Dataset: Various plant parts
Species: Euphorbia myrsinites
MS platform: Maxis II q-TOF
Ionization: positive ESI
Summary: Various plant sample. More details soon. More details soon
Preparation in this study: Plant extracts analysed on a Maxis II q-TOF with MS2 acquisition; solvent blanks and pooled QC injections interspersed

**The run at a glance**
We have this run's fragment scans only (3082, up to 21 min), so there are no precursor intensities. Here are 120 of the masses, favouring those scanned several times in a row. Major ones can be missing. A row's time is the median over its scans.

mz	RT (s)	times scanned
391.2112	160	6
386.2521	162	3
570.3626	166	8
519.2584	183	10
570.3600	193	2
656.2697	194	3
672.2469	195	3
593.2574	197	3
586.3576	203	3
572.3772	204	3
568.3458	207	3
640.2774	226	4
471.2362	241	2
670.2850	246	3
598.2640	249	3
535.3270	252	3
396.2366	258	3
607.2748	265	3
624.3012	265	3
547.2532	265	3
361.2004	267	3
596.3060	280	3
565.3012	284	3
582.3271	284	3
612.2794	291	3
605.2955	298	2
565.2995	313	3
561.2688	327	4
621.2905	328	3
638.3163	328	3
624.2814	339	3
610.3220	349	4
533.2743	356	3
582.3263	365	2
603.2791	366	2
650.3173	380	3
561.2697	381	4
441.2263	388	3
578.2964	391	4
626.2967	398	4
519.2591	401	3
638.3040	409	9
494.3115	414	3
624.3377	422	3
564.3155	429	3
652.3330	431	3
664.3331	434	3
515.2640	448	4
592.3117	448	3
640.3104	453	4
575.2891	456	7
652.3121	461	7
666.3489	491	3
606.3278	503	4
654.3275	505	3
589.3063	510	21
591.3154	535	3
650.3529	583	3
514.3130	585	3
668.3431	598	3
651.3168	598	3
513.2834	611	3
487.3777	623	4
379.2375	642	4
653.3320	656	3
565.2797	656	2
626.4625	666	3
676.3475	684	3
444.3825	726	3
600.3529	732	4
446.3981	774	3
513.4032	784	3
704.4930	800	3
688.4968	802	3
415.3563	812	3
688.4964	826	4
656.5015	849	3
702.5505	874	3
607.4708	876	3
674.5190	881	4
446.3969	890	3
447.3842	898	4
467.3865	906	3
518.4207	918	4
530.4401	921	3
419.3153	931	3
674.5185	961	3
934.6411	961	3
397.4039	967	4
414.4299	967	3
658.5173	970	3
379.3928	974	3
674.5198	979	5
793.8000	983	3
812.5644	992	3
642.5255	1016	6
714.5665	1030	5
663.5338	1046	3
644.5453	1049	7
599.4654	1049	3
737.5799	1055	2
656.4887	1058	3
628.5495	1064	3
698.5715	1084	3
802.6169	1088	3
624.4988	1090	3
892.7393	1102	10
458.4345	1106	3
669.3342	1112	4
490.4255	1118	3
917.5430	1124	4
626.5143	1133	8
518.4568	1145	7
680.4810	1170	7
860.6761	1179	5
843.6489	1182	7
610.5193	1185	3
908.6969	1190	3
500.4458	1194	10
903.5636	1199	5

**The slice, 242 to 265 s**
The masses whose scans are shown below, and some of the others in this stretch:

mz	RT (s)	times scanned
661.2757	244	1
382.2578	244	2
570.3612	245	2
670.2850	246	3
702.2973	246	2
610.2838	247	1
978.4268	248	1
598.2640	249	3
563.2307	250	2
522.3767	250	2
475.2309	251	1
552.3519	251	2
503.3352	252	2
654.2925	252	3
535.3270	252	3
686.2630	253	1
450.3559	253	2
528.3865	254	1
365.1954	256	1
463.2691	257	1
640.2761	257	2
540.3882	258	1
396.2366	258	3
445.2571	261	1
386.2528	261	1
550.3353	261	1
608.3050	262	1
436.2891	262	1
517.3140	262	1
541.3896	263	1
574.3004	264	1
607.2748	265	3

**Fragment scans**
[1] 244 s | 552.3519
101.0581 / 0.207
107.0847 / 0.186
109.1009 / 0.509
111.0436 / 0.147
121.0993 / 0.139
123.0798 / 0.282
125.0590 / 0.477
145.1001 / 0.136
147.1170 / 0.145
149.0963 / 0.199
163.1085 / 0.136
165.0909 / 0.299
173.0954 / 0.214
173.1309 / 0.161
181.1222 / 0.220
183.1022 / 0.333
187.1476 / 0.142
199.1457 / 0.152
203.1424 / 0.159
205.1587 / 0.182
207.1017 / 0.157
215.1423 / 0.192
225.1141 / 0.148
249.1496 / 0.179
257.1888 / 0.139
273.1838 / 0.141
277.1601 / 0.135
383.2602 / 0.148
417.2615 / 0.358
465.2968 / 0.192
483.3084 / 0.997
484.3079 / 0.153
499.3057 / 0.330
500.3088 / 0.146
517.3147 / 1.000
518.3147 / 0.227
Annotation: Tentative composition C30H50NO8+.
Annotated peaks: 107.0847 C8H11+; 109.1009 C8H13+; 111.0436 C6H7O2+; 123.0798 C8H11O+; 125.0590 C7H9O2+; 145.1001 C11H13+; 147.1170 C11H15+; 149.0963 C10H13O+; 165.0909 C10H13O2+; 173.0954 C12H13O+; 173.1309 C13H17+; 181.1222 C11H17O2+; 187.1476 C14H19+; 203.1424 C14H19O+; 205.1587 C14H21O+; 207.1017 C12H15O3+; 215.1423 C15H19O+; 225.1141 C15H15NO+•; 249.1496 C18H19N+•; 257.1888 C18H25O+; 273.1838 C18H25O2+; 383.2602 C18H39O8+; 417.2615 C25H37O5+; 499.3057 C30H43O6+ (2 H2O + NH3 lost); 517.3147 C30H45O7+ (H2O + NH3 lost)

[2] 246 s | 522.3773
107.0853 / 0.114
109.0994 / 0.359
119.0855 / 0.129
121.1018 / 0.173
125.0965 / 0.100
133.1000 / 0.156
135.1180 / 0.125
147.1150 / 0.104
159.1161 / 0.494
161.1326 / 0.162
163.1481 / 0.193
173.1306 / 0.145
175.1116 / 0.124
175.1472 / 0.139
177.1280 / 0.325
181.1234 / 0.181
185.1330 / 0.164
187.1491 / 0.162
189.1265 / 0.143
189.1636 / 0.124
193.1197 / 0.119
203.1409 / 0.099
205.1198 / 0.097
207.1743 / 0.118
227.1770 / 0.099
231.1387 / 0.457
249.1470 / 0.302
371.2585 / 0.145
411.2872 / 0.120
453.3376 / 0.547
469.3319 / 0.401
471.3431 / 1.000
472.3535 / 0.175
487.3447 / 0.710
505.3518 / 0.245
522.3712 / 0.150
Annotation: The ion is C30H52NO6+. A better scan would help confirm this.

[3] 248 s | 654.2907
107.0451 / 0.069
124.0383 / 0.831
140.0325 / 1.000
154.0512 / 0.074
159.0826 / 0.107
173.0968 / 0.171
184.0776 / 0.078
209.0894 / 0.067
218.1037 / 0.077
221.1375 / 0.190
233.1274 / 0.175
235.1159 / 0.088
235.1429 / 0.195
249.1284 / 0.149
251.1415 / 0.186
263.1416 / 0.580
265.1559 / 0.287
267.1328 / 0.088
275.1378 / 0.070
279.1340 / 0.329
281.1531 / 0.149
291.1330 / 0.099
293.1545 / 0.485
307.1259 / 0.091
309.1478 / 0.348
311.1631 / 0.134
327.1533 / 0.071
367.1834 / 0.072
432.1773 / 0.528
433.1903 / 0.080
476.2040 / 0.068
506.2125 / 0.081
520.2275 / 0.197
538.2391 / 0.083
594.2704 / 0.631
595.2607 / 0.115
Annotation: Tentative composition C35H44NO11+.
Annotated peaks: 124.0383 C6H6NO2+; 221.1375 C10H21O5+; 235.1159 C10H19O6+; 251.1415 C18H19O+; 263.1416 C19H19O+; 265.1559 C19H21O+; 281.1531 C19H21O2+; 309.1478 C20H21O3+; 311.1631 C20H23O3+; 432.1773 C26H26NO5+; 476.2040 C28H30NO6+; 538.2391 C30H36NO8+; 594.2704 C33H40NO9+ (C2H4O2 lost)

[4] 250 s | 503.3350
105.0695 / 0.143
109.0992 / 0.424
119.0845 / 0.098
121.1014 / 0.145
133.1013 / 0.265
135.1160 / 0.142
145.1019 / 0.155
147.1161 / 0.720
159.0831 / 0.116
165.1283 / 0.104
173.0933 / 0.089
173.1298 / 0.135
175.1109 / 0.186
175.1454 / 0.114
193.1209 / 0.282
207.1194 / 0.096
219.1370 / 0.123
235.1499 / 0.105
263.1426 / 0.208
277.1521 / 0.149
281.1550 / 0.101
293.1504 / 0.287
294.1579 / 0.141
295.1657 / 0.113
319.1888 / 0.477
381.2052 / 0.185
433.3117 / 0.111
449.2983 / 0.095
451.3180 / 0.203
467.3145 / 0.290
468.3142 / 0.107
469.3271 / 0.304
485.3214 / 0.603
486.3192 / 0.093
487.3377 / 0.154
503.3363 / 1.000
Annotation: The ion is C30H47O6+. A better scan would help confirm this.

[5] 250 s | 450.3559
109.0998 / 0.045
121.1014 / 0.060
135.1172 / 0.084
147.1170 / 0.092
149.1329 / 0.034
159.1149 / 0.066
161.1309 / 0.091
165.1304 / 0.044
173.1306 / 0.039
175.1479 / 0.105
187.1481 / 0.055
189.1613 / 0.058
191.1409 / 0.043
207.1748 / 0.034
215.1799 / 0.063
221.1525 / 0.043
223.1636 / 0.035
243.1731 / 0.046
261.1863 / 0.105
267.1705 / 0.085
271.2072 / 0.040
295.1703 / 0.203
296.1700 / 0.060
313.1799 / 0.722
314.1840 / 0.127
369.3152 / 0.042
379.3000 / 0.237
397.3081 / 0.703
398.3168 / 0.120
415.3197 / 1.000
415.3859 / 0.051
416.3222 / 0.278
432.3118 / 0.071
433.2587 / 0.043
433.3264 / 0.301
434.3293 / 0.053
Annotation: Ion C27H48NO4+, likely [M+NH4]+ of C27H44O4; structure open.
Annotated peaks: 109.0998 C8H13+; 147.1170 C11H15+; 175.1479 C13H19+; 187.1481 C14H19+; 221.1525 C14H21O2+; 243.1731 C17H23O+; 369.3152 C26H41O+; 379.3000 C27H39O+; 397.3081 C27H41O2+ (2 H2O + NH3 lost); 398.3168 C27H42O2+•; 415.3197 C27H43O3+ (H2O + NH3 lost)

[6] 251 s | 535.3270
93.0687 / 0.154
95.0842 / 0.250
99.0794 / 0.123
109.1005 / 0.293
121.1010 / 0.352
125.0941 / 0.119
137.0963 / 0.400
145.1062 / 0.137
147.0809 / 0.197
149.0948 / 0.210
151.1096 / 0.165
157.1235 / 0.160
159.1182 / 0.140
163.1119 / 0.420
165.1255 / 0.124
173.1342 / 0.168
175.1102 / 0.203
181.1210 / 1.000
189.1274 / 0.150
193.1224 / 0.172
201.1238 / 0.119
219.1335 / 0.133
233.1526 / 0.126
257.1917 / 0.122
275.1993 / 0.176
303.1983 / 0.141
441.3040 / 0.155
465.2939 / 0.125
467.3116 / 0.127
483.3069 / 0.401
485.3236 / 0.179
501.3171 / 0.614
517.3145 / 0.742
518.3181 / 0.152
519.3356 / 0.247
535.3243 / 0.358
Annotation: Precursor loses H2O to 517.3145. Small ions: 163.1119 C11H15O+, 137.0963 C9H13O+, 109.1005 C8H13+, 95.0842 C7H11+, 93.0687 C7H9+. Formula: undetermined. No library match.

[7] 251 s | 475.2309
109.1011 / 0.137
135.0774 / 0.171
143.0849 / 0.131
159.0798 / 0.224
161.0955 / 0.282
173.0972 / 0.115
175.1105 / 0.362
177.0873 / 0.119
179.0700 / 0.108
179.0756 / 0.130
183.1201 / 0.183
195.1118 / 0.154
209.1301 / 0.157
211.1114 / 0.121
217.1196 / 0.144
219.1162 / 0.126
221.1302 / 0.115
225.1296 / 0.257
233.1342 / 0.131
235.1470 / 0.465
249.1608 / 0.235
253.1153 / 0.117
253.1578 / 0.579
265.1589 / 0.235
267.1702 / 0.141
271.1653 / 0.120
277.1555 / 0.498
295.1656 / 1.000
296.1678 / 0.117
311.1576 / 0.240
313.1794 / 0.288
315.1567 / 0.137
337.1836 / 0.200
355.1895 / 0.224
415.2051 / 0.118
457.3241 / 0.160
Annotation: Tentative composition C26H35O8+. A better scan would help confirm this.

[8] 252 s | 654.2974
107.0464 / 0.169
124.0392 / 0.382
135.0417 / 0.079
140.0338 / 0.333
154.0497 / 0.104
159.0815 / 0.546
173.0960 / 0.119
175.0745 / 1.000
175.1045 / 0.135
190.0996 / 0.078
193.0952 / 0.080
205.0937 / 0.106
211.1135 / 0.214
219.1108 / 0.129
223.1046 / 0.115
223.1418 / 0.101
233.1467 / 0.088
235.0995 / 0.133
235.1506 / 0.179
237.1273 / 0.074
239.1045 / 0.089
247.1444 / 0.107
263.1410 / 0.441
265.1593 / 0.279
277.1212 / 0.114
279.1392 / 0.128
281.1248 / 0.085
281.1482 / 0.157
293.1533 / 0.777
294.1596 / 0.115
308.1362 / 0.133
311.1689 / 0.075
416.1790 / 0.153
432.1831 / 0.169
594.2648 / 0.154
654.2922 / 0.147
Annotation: Small ions: 154.0497 C7H8NO3+, 140.0338 C6H6NO3+, 124.0392 C6H6NO2+. Formula: undetermined. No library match.

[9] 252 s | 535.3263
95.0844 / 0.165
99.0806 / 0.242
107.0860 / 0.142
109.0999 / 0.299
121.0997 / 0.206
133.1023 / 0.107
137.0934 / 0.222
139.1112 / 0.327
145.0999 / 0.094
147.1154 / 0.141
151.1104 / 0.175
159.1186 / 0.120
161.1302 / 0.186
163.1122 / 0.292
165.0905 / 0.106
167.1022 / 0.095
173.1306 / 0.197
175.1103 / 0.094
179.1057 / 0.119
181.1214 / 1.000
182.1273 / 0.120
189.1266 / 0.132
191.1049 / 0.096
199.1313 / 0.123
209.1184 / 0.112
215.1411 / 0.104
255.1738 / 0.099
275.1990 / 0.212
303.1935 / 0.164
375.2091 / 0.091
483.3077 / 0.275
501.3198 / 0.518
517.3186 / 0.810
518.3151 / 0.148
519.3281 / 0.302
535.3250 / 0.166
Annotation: Small ions: 147.1154 C11H15+, 145.0999 C11H13+, 109.0999 C8H13+, 99.0806 C6H11O+, 95.0844 C7H11+. Formula: undetermined. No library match.

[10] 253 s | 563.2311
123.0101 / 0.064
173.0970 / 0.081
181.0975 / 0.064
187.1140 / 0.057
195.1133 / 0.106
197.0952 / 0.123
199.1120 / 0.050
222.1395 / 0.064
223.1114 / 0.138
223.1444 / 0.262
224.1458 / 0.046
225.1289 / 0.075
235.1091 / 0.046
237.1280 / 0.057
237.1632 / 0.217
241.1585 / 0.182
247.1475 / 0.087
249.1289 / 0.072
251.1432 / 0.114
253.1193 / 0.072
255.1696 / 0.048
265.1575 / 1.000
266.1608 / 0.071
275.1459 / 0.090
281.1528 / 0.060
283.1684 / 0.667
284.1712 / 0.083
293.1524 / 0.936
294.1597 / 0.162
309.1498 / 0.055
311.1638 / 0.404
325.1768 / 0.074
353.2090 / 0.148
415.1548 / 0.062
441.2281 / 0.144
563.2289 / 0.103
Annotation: Ion C32H33F2N2O5+; neutral C32H32F2N2O5, RDBE 17; structure open.
Annotated peaks: 173.0970 C9H14FO2+; 181.0975 C6H14FN2O3+; 195.1133 C7H16FN2O3+; 225.1289 C10H19F2O3+; 235.1091 C9H16FN2O4+; 253.1193 C9H18FN2O5+; 325.1768 C21H25O3+; 563.2289 C32H33F2N2O5+ precursor

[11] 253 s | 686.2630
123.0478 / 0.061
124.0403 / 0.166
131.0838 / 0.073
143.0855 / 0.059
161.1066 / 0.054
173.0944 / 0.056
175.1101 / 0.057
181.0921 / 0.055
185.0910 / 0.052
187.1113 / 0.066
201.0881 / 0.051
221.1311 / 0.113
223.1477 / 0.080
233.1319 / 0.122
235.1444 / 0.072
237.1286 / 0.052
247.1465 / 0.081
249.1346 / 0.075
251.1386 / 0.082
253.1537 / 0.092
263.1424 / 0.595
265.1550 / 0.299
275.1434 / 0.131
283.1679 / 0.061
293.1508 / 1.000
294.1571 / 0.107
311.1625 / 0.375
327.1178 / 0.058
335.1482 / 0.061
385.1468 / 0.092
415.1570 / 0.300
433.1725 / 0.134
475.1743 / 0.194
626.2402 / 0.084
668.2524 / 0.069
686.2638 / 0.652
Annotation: Small ions: 161.1066 C10H13N2+, 143.0855 C11H11+. Formula: undetermined. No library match.

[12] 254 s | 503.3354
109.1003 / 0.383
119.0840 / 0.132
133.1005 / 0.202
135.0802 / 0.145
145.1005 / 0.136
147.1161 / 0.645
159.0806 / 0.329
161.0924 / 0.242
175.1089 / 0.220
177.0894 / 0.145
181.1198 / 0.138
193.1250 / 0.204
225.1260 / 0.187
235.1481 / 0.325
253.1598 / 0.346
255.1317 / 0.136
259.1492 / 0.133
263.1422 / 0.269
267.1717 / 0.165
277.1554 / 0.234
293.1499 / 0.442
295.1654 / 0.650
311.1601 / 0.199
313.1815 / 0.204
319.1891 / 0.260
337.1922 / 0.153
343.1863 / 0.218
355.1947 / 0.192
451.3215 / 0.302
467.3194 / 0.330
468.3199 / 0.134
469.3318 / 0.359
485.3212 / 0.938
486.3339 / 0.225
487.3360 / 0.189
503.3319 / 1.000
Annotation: The ion is C30H47O6+. A better scan would help confirm this.

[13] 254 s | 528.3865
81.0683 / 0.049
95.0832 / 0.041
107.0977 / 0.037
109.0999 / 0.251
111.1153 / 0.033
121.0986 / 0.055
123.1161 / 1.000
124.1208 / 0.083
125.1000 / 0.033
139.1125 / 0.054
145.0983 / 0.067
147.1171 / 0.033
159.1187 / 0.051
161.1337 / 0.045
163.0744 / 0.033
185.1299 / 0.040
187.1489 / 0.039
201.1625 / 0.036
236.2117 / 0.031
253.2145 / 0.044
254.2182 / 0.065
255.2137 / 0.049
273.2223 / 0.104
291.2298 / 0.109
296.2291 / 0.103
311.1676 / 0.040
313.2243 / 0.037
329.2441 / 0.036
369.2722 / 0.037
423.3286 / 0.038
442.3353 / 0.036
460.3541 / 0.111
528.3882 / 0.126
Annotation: Small ions: 123.1161 C9H15+, 109.0999 C8H13+. Formula: undetermined. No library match.

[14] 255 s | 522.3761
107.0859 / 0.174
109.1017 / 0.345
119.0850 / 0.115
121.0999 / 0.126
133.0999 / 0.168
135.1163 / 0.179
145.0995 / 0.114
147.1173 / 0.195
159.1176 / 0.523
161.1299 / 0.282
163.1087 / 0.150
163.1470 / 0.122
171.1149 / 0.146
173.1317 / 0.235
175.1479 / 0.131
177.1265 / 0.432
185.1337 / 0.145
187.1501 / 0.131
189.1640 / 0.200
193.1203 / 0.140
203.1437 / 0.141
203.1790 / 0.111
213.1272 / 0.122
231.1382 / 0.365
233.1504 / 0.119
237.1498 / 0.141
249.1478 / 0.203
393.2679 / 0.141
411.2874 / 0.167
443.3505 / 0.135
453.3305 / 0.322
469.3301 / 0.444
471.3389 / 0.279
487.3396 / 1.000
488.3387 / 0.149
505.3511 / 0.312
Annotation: Ion C30H52NO6+, likely [M+NH4]+ of C30H48O6; structure open.
Annotated peaks: 107.0859 C8H11+; 119.0850 C9H11+; 135.1163 C10H15+; 145.0995 C11H13+; 163.1470 C12H19+; 173.1317 C13H17+; 175.1479 C13H19+; 177.1265 C12H17O+; 189.1640 C14H21+; 193.1203 C12H17O2+; 203.1790 C15H23+; 213.1272 C15H17O+; 231.1382 C15H19O2+; 237.1498 C17H19N+•; 249.1478 C15H21O3+; 411.2874 C27H39O3+; 443.3505 C29H47O3+ (CH5NO3 lost); 469.3301 C30H45O4+ (2 H2O + NH3 lost); 487.3396 C30H47O5+ (H2O + NH3 lost); 505.3511 C30H49O6+ (NH3 lost)

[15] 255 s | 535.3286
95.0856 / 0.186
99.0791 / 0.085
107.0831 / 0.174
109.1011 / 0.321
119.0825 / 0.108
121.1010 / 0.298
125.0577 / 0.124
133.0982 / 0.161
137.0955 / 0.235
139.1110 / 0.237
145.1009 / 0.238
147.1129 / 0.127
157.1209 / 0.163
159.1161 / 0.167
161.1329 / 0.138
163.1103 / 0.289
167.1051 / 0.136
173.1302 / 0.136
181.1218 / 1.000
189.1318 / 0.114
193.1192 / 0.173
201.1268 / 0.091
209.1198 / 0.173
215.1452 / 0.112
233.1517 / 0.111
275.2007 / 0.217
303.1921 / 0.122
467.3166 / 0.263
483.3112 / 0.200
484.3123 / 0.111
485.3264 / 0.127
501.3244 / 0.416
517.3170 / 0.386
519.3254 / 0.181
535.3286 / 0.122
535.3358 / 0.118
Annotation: Precursor loses H2O to 517.3170. Small ions: 159.1161 C12H15+, 145.1009 C11H13+, 109.1011 C8H13+, 95.0856 C7H11+. Formula: undetermined. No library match.

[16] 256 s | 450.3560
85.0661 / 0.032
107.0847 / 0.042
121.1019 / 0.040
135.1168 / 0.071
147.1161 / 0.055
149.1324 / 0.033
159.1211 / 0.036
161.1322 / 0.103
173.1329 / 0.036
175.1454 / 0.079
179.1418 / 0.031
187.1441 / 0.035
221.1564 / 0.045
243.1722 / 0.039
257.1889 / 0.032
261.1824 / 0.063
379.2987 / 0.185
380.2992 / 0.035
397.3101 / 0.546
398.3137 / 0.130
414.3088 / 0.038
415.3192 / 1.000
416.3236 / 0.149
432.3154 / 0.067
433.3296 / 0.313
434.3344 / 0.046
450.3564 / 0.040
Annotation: The ion is C27H48NO4+.
Annotated peaks: 107.0847 C8H11+; 135.1168 C10H15+; 147.1161 C11H15+; 261.1824 C17H25O2+; 379.2987 C27H39O+; 397.3101 C27H41O2+ (2 H2O + NH3 lost); 415.3192 C27H43O3+ (H2O + NH3 lost); 433.3296 C27H45O4+ (NH3 lost); 450.3564 C27H48NO4+ precursor

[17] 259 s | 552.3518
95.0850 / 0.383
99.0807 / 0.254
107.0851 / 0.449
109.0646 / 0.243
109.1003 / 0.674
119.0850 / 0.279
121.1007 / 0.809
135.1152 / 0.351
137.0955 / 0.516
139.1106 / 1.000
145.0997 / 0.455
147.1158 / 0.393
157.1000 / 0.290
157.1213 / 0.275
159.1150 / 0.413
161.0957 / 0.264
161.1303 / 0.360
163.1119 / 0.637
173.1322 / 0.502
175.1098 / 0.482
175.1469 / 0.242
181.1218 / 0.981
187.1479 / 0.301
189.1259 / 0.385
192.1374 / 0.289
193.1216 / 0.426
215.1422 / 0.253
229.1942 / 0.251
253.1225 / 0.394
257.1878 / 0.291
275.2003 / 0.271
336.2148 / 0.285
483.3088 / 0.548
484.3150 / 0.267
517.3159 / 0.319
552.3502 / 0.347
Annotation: Tentative composition C30H50NO8+.
Annotated peaks: 95.0850 C7H11+; 99.0807 C6H11O+; 107.0851 C8H11+; 109.0646 C7H9O+; 109.1003 C8H13+; 119.0850 C9H11+; 135.1152 C10H15+; 137.0955 C9H13O+; 139.1106 C9H15O+; 145.0997 C11H13+; 147.1158 C11H15+; 157.1000 C12H13+; 157.1213 C9H17O2+; 161.0957 C11H13O+; 163.1119 C11H15O+; 173.1322 C13H17+; 175.1098 C12H15O+; 175.1469 C13H19+; 181.1218 C11H17O2+; 187.1479 C14H19+; 189.1259 C13H17O+; 192.1374 C12H18NO+; 193.1216 C12H17O2+; 215.1422 C15H19O+; 229.1942 C17H25+; 253.1225 C17H17O2+; 257.1878 C18H25O+; 275.2003 C18H27O2+; 336.2148 C19H30NO4+; 517.3159 C30H45O7+ (H2O + NH3 lost); 552.3502 C30H50NO8+ precursor

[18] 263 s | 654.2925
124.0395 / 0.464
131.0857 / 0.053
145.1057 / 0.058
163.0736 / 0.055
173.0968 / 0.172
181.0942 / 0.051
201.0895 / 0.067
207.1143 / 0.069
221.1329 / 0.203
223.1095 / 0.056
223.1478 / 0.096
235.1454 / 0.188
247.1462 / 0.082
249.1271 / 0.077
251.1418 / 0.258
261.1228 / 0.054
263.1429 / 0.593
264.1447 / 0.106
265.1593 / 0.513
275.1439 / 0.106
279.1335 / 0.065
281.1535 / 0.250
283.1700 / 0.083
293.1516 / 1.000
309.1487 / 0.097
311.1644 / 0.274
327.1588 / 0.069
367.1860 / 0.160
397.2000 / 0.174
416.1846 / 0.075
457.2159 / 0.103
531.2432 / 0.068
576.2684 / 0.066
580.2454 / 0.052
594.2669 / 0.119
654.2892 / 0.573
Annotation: Small ions: 131.0857 C10H11+, 124.0395 C6H6NO2+. Formula: undetermined. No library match.

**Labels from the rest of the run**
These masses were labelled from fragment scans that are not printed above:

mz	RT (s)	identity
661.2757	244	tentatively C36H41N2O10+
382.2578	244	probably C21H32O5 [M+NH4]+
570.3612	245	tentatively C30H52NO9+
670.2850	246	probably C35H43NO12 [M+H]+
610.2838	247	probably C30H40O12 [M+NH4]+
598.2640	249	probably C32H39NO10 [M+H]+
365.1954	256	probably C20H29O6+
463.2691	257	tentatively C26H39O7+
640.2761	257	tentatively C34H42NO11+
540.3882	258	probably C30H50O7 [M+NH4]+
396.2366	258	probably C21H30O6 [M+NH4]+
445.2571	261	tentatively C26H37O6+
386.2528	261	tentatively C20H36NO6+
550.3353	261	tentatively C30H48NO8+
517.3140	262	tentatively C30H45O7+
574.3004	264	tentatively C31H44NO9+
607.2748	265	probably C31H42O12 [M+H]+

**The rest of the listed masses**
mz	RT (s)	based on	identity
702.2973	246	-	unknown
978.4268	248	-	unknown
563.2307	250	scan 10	C32H33F2N2O5+
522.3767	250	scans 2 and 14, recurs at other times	probably C30H48O6 [M+NH4]+ (perhaps background, or a peak's tail)
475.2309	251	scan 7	tentatively C26H35O8+
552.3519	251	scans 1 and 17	tentatively C30H50NO8+
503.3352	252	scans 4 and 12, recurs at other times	probably C30H47O6+ (perhaps background, or a peak's tail)
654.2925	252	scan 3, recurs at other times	tentatively C35H44NO11+ (perhaps background, or a peak's tail)
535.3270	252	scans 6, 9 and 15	unknown
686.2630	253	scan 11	unknown
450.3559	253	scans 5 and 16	probably C27H44O4 [M+NH4]+
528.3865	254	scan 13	unknown
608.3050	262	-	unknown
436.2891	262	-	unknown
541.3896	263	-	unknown